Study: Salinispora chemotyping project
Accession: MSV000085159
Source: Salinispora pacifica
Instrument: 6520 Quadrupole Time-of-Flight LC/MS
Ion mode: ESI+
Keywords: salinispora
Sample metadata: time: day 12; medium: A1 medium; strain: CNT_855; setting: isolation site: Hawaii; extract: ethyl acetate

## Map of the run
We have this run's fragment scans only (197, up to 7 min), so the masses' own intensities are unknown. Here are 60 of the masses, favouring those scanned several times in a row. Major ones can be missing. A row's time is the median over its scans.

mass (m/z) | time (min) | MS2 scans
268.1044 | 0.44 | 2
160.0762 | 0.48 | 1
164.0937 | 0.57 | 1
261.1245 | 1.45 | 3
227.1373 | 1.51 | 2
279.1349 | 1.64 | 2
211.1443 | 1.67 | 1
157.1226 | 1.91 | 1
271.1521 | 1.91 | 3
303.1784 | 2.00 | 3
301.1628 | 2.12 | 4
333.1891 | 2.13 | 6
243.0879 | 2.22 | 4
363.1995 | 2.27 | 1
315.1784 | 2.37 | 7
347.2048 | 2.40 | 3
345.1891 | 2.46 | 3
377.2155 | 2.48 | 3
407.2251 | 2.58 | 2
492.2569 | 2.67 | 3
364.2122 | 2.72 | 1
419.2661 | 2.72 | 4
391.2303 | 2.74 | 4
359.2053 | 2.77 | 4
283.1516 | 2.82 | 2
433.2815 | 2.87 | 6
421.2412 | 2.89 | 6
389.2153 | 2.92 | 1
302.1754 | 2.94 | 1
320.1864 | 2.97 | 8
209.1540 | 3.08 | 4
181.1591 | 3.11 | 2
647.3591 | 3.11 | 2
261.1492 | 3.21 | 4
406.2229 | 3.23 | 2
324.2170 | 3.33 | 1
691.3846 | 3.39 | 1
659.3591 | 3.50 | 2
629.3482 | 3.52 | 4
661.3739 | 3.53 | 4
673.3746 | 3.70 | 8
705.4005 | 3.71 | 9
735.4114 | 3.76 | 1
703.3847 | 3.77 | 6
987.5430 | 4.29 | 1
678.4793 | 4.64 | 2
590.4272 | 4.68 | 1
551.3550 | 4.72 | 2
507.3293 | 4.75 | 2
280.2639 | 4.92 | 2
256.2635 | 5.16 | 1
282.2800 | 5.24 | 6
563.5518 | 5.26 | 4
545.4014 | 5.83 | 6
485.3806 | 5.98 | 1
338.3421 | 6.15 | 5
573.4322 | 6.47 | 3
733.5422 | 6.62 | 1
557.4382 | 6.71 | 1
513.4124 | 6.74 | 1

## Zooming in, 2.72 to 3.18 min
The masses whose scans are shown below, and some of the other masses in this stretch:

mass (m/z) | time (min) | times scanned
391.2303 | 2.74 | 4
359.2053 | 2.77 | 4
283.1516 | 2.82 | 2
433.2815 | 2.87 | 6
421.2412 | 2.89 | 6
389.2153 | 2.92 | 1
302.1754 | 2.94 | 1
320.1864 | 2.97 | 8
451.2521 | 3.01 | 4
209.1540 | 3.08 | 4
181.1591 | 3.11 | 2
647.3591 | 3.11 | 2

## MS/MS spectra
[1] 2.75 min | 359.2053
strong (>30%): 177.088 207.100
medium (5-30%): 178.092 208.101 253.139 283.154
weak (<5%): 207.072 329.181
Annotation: The ion is C14H27N6O5+. Class: Organonitrogen compounds.
Peak assignments:
  177.088: C7H9N6+
  207.072: C5H11N4O5+ (C9H16N2 lost)
  253.139: C10H17N6O2+ (C4H10O3 lost)
  283.154: C13H21N3O4+•

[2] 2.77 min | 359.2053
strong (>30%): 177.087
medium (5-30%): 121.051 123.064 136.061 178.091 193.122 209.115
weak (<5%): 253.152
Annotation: The ion is C14H27N6O5+. Class: Organonitrogen compounds. A better scan would help confirm this.
Peak assignments:
  121.051: C5H5N4+
  123.064: C4H11O4+
  253.152: C8H21N4O5+ (C6H6N2 lost)

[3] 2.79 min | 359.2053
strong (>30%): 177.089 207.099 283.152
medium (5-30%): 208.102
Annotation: The ion is C14H27N6O5+. Class: Organonitrogen compounds.
Peak assignments:
  207.099: C10H13N3O2+•

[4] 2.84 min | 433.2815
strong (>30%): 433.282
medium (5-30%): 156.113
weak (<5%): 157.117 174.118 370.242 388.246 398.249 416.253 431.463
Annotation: Tentative composition C23H37N4O4+. A better scan would help confirm this.
Peak assignments:
  156.113: C7H14N3O+
  416.253: C23H34N3O4+ (NH3 lost)
  433.282: C23H37N4O4+ (precursor)

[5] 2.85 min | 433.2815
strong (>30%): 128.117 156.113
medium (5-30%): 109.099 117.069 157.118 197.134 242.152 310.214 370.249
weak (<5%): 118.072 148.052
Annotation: Tentative composition C23H37N4O4+.
Peak assignments:
  117.069: C9H9+
  128.117: C6H14N3+
  156.113: C7H14N3O+
  370.249: C22H32N3O2+ (CH5NO2 lost)

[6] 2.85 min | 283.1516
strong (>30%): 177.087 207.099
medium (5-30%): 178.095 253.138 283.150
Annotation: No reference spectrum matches. Tentative formulas, best first: C10H23N2O7+ 0.19.

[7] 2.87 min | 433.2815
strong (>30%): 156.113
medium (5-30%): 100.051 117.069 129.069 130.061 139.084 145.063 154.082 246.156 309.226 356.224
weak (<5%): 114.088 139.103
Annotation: Tentative composition C23H37N4O4+. A better scan would help confirm this.
Peak assignments:
  100.051: C3H6N3O+
  117.069: C9H9+
  129.069: C10H9+
  130.061: C4H8N3O2+
  145.063: C8H7N3+•
  154.082: C3H12N3O4+
  156.113: C7H14N3O+
  309.226: C16H29N4O2+ (C7H8O2 lost)
  356.224: C22H30NO3+ (CH7N3O lost)

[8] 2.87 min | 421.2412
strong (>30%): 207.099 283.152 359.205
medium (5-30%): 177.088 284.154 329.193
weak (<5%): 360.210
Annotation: Likely COCOCN(COC)c1nc(N(COC)COC)nc(N(COC)COC)n1 (C16H32N6O7, [M+H]+). Class: Organonitrogen compounds.
Structure candidates for C16H32N6O7 [M+H]+, most likely first:
  COCOCN(COC)c1nc(N(COC)COC)nc(N(COC)COC)n1, p=0.74
  something else, p=0.26
Peak assignments:
  177.088: C7H9N6+
  207.099: C8H11N6O+
  329.193: C13H25N6O4+ (C3H8O3 lost)
  359.205: C14H27N6O5+ (C2H6O2 lost)

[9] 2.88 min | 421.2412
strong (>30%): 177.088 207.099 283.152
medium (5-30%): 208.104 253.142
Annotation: Likely COCOCN(COC)c1nc(N(COC)COC)nc(N(COC)COC)n1 (C16H32N6O7, [M+H]+). Class: Organonitrogen compounds.
Structure candidates for C16H32N6O7 [M+H]+, most likely first:
  COCOCN(COC)c1nc(N(COC)COC)nc(N(COC)COC)n1, p=0.76
  something else, p=0.24
Peak assignments:
  177.088: C7H9N6+
  207.099: C8H11N6O+

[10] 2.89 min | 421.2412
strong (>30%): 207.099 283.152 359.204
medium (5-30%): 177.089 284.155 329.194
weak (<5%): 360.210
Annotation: Likely COCOCN(COC)c1nc(N(COC)COC)nc(N(COC)COC)n1 (C16H32N6O7, [M+H]+). Class: Organonitrogen compounds.
Structure candidates for C16H32N6O7 [M+H]+, most likely first:
  COCOCN(COC)c1nc(N(COC)COC)nc(N(COC)COC)n1, p=0.74
  something else, p=0.26
Peak assignments:
  177.089: C7H9N6+
  329.194: C13H25N6O4+ (C3H8O3 lost)
  359.204: C14H27N6O5+ (C2H6O2 lost)

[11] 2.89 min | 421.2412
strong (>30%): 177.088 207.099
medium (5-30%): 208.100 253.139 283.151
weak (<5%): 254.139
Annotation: Likely COCOCN(COC)c1nc(N(COC)COC)nc(N(COC)COC)n1 (C16H32N6O7, [M+H]+). Class: Organonitrogen compounds.
Structure candidates for C16H32N6O7 [M+H]+, most likely first:
  COCOCN(COC)c1nc(N(COC)COC)nc(N(COC)COC)n1, p=0.75
  something else, p=0.25
Peak assignments:
  177.088: C7H9N6+
  207.099: C8H11N6O+
  253.139: C9H21N2O6+ (C7H12N4O lost)
  283.151: C10H23N2O7+ (C6H10N4 lost)

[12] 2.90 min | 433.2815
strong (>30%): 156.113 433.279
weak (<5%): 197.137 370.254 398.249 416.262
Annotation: Tentative composition C23H37N4O4+. A better scan would help confirm this.
Peak assignments:
  156.113: C7H14N3O+
  433.279: C23H37N4O4+ (precursor)

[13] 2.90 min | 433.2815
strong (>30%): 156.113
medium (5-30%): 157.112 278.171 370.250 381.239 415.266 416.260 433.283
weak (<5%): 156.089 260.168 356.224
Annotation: Tentative composition C23H37N4O4+.
Peak assignments:
  156.113: C7H14N3O+
  356.224: C22H30NO3+ (CH7N3O lost)
  370.250: C22H32N3O2+ (CH5NO2 lost)
  433.283: C23H37N4O4+ (precursor)

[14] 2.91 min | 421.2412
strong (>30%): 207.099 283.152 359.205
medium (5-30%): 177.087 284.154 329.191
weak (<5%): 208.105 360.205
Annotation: Likely COCOCN(COC)c1nc(N(COC)COC)nc(N(COC)COC)n1 (C16H32N6O7, [M+H]+). Class: Organonitrogen compounds.
Structure candidates for C16H32N6O7 [M+H]+, most likely first:
  COCOCN(COC)c1nc(N(COC)COC)nc(N(COC)COC)n1, p=0.74
  something else, p=0.26
Peak assignments:
  207.099: C8H11N6O+
  329.191: C13H25N6O4+ (C3H8O3 lost)
  359.205: C14H27N6O5+ (C2H6O2 lost)

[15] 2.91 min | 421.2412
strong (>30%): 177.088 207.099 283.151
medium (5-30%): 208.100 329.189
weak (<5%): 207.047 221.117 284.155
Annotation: Likely COCOCN(COC)c1nc(N(COC)COC)nc(N(COC)COC)n1 (C16H32N6O7, [M+H]+). Class: Organonitrogen compounds.
Structure candidates for C16H32N6O7 [M+H]+, most likely first:
  COCOCN(COC)c1nc(N(COC)COC)nc(N(COC)COC)n1, p=0.75
  something else, p=0.25
Peak assignments:
  207.099: C8H11N6O+
  283.151: C10H23N2O7+ (C6H10N4 lost)

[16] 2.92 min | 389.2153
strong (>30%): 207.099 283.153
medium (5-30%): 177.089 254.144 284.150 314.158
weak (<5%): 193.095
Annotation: Likely formula C15H28N6O6 ([M+H]+, ion C15H29N6O6+).
Structure candidates for C15H28N6O6 [M+H]+, most likely first:
  COCN(COC)c1nc(N(COC)COC)nc(N2COC(C)OC2)n1, p=0.09
  COCN(CC=O)c1nc(N(COC)COC)nc(N(COC)COC)n1, p=0.06
  something else, p=0.85
Peak assignments:
  207.099: C8H11N6O+
  254.144: C7H20N5O5+ (C8H9NO lost)
  283.153: C13H21N3O4+•

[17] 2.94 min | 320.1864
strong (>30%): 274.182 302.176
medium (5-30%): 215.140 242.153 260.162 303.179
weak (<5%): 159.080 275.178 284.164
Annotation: The ion is C18H26NO4+. A better scan would help confirm this.

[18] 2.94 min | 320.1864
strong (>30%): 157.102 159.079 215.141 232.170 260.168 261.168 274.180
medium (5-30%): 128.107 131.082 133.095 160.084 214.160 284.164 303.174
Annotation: Likely formula C18H25NO4 ([M+H]+, ion C18H26NO4+).

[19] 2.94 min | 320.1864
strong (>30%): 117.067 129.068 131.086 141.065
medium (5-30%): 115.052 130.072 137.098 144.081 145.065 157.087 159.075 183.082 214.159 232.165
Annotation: Likely formula C18H25NO4 ([M+H]+, ion C18H26NO4+). Some main peaks are unassigned, so the spectrum may be mixed.

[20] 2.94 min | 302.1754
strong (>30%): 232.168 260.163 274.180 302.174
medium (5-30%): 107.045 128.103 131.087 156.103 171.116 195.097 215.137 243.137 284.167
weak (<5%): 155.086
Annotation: Elutes with scan 18, and together they fit one molecule, C18H25NO4, as [M+H]+ there and [M+H-H2O]+ here. So this ion is probably C18H24NO3+.
Peak assignments:
  155.086: C12H11+ (C6H13NO3 lost)
  171.116: C13H15+ (C5H9NO3 lost)
  232.168: C15H22NO+ (C3H2O2 lost)
  243.137: C16H19O2+ (C2H5NO lost)
  260.163: C16H22NO2+ (C2H2O lost)
  274.180: C17H24NO2+ (CO lost)
  302.174: C18H24NO3+ (precursor)

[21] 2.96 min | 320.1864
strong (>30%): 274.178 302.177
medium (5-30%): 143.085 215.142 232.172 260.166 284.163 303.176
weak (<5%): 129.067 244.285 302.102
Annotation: Likely formula C18H25NO4 ([M+H]+, ion C18H26NO4+).
Structure candidates for C18H25NO4 [M+H]+, most likely first:
  Camporidine B, CCCCCCC1CN(O)C2C=CC(=CC=CC(=O)O)C23OC13, p=0.42
  something else, p=0.58
Peak assignments:
  143.085: C11H11+ (C7H15NO4 lost)
  215.142: C15H19O+ (C3H7NO3 lost)
  260.166: C16H22NO2+ (C2H4O2 lost)
  274.178: C17H24NO2+ (CH2O2 lost)
  284.163: C18H22NO2+ (2 H2O lost)
  302.177: C18H24NO3+ (H2O lost)

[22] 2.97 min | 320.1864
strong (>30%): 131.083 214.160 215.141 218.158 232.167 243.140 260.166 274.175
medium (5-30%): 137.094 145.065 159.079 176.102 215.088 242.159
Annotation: Likely formula C18H25NO4 ([M+H]+, ion C18H26NO4+).
Peak assignments:
  145.065: C10H9O+ (C8H17NO3 lost)
  214.160: C15H20N+ (C3H6O4 lost)
  215.141: C15H19O+ (C3H7NO3 lost)
  232.167: C15H22NO+ (C3H4O3 lost)
  260.166: C16H22NO2+ (C2H4O2 lost)

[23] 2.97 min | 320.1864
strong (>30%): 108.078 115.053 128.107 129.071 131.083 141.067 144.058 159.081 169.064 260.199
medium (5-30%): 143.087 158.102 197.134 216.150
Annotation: Likely formula C18H25NO4 ([M+H]+, ion C18H26NO4+).
Peak assignments:
  115.053: C9H7+
  128.107: C7H14NO+ (C11H12O3 lost)
  129.071: C10H9+ (C8H17NO4 lost)
  144.058: C10H8O+•
  159.081: C11H11O+ (C7H15NO3 lost)
  169.064: C12H9O+
  197.134: C15H17+ (C3H9NO4 lost)
  216.150: C15H20O+•

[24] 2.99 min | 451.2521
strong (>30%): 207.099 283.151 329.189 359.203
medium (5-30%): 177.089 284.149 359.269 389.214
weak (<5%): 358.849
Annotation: Tentative composition C17H35N6O8+.
Structure candidates for C17H34N6O8 [M+H]+, most likely first:
  COCOCN(COC)c1nc(N(COC)COC)nc(N(COC)COCOC)n1, p=0.16
  something else, p=0.84
Peak assignments:
  207.099: C8H11N6O+
  283.151: C10H23N2O7+ (C7H12N4O lost)
  284.149: C14H22NO5+ (C3H13N5O3 lost)
  359.203: C14H27N6O5+ (C3H8O3 lost)
  389.214: C15H29N6O6+ (C2H6O2 lost)

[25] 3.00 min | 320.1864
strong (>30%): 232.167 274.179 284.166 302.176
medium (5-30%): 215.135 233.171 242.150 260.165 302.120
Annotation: Likely formula C18H25NO4 ([M+H]+, ion C18H26NO4+).
Structure candidates for C18H25NO4 [M+H]+, most likely first:
  Camporidine B, CCCCCCC1CN(O)C2C=CC(=CC=CC(=O)O)C23OC13, p=0.42
  something else, p=0.58
Peak assignments:
  260.165: C16H22NO2+ (C2H4O2 lost)
  274.179: C17H24NO2+ (CH2O2 lost)
  284.166: C18H22NO2+ (2 H2O lost)
  302.176: C18H24NO3+ (H2O lost)

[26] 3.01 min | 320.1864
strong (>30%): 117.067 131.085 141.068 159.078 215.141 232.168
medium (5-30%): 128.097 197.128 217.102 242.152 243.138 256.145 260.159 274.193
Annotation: Likely formula C18H25NO4 ([M+H]+, ion C18H26NO4+).
Peak assignments:
  131.085: C10H11+ (C8H15NO4 lost)
  215.141: C15H19O+ (C3H7NO3 lost)
  217.102: C17H13+
  232.168: C15H22NO+ (C3H4O3 lost)
  242.152: C16H20NO+ (C2H6O3 lost)
  243.138: C16H19O2+ (C2H7NO2 lost)
  256.145: C17H20O2+•

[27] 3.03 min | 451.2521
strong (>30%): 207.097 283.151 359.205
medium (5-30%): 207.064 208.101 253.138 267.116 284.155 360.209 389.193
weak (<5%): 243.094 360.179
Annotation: Tentative composition C17H35N6O8+.
Structure candidates for C17H34N6O8 [M+H]+, most likely first:
  COCOCN(COC)c1nc(N(COC)COC)nc(N(COC)COCOC)n1, p=0.16
  something else, p=0.84
Peak assignments:
  253.138: C9H21N2O6+ (C8H14N4O2 lost)
  283.151: C10H23N2O7+ (C7H12N4O lost)
  359.205: C14H27N6O5+ (C3H8O3 lost)

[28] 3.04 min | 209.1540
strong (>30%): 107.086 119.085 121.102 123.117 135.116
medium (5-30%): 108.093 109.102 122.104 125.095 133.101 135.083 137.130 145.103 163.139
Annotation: Likely formula C13H20O2 ([M+H]+, ion C13H21O2+).
Structure candidates for C13H20O2 [M+H]+, most likely first:
  CC(=O)C=CC12OC1(C)CCCC2(C)C, p=0.34
  CC1=CC(=O)CC(C)(C)C1C=CC(C)O, p=0.06
  Carvyl propionate, C=C(C)C1CC=C(C)C(OC(=O)CC)C1, p=0.05
  something else, p=0.55
Peak assignments:
  107.086: C8H11+ (C5H10O2 lost)
  109.102: C8H13+ (C5H8O2 lost)
  119.085: C9H11+ (C4H10O2 lost)
  123.117: C9H15+ (C4H6O2 lost)
  133.101: C10H13+ (C3H8O2 lost)
  135.116: C10H15+ (C3H6O2 lost)

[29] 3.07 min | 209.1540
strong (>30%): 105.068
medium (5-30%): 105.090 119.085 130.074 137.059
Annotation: The ion is C13H21O2+. A better scan would help confirm this. Some main peaks are unassigned, so the spectrum may be mixed.

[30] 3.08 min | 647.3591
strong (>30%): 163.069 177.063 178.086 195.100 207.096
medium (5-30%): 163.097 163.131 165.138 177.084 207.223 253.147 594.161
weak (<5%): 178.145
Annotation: Tentative composition C40H47N4O4+. A better scan would help confirm this. Some main peaks are unassigned, so the spectrum may be mixed.

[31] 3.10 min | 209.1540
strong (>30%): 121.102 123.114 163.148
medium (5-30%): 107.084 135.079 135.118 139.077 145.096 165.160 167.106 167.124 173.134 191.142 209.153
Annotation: The ion is C13H21O2+.

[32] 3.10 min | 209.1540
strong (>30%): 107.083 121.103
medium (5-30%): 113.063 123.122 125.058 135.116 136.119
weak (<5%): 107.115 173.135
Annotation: The ion is C13H21O2+. A better scan would help confirm this. Some main peaks are unassigned, so the spectrum may be mixed.

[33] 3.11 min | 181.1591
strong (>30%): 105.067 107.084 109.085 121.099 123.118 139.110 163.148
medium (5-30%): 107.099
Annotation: Likely formula C12H20O ([M+H]+, ion C12H21O+).
Structure candidates for C12H20O [M+H]+, most likely first:
  Quinceoxepane, C=C(C)C=CC1CC(C)CCCO1, p=0.17
  3,3,5-trimethyl-5-prop-2-enylcyclohexan-1-one, C=CCC1(C)CC(=O)CC(C)(C)C1, p=0.08
  3,5,5-trimethyl-1-prop-2-enylcyclohex-2-en-1-ol, C=CCC1(O)C=C(C)CC(C)(C)C1, p=0.06
  something else, p=0.69
Peak assignments:
  107.084: C8H11+ (C4H10O lost)
  139.110: C9H15O+ (C3H6 lost)
  163.148: C12H19+ (H2O lost)

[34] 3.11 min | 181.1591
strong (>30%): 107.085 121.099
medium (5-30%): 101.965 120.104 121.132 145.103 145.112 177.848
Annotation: Likely formula C12H20O ([M+H]+, ion C12H21O+).
Peak assignments:
  107.085: C8H11+ (C4H10O lost)

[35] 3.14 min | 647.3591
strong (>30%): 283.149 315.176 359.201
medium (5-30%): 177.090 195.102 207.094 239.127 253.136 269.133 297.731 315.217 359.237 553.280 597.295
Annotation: Tentative composition C40H47N4O4+. A better scan would help confirm this.
Structure candidates for C40H46N4O4 [M+H]+, most likely first:
  CCC12C=CCN3CCC4(c5ccccc5NC45OC4(CC)CC67CC(C(=O)OC)=C8Nc9ccccc9C8(CCN6C4C5C1)C7O)C32, p=0.14
  something else, p=0.86
Peak assignments:
  177.090: C11H13O2+
  195.102: C11H15O3+
  239.127: C13H19O4+
  269.133: C21H17+
  283.149: C22H19+
  315.217: C18H27N4O+
  359.201: C25H27O2+
  359.237: C26H31O+
  597.295: C39H39N3O3+•

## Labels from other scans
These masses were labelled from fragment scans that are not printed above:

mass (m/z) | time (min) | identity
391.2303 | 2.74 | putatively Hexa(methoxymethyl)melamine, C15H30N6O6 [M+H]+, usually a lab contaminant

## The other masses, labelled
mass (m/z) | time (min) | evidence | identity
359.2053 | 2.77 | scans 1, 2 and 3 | C14H27N6O5+
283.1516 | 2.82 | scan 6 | unassigned
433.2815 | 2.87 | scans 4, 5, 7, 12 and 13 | tentatively C23H37N4O4+
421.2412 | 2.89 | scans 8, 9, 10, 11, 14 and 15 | likely COCOCN(COC)c1nc(N(COC)COC)nc(N(COC)COC)n1, C16H32N6O7 [M+H]+, usually a lab contaminant
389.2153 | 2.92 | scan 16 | probably C15H28N6O6 [M+H]+
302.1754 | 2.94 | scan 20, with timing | probably [M+H-H2O]+ of the molecule that gives 320.1864 (C18H25NO4)
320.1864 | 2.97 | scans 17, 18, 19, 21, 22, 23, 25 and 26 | probably C18H25NO4 [M+H]+
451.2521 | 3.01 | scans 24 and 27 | tentatively C17H35N6O8+
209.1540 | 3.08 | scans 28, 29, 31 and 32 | probably C13H20O2 [M+H]+
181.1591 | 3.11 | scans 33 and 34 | probably C12H20O [M+H]+
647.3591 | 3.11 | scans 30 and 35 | tentatively C40H47N4O4+ (the spectrum may be mixed)

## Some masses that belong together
- At 2.97 min, 2 masses probably come from one molecule, C18H25NO4: 320.1864 [M+H]+ and 302.1754 [M+H-H2O]+.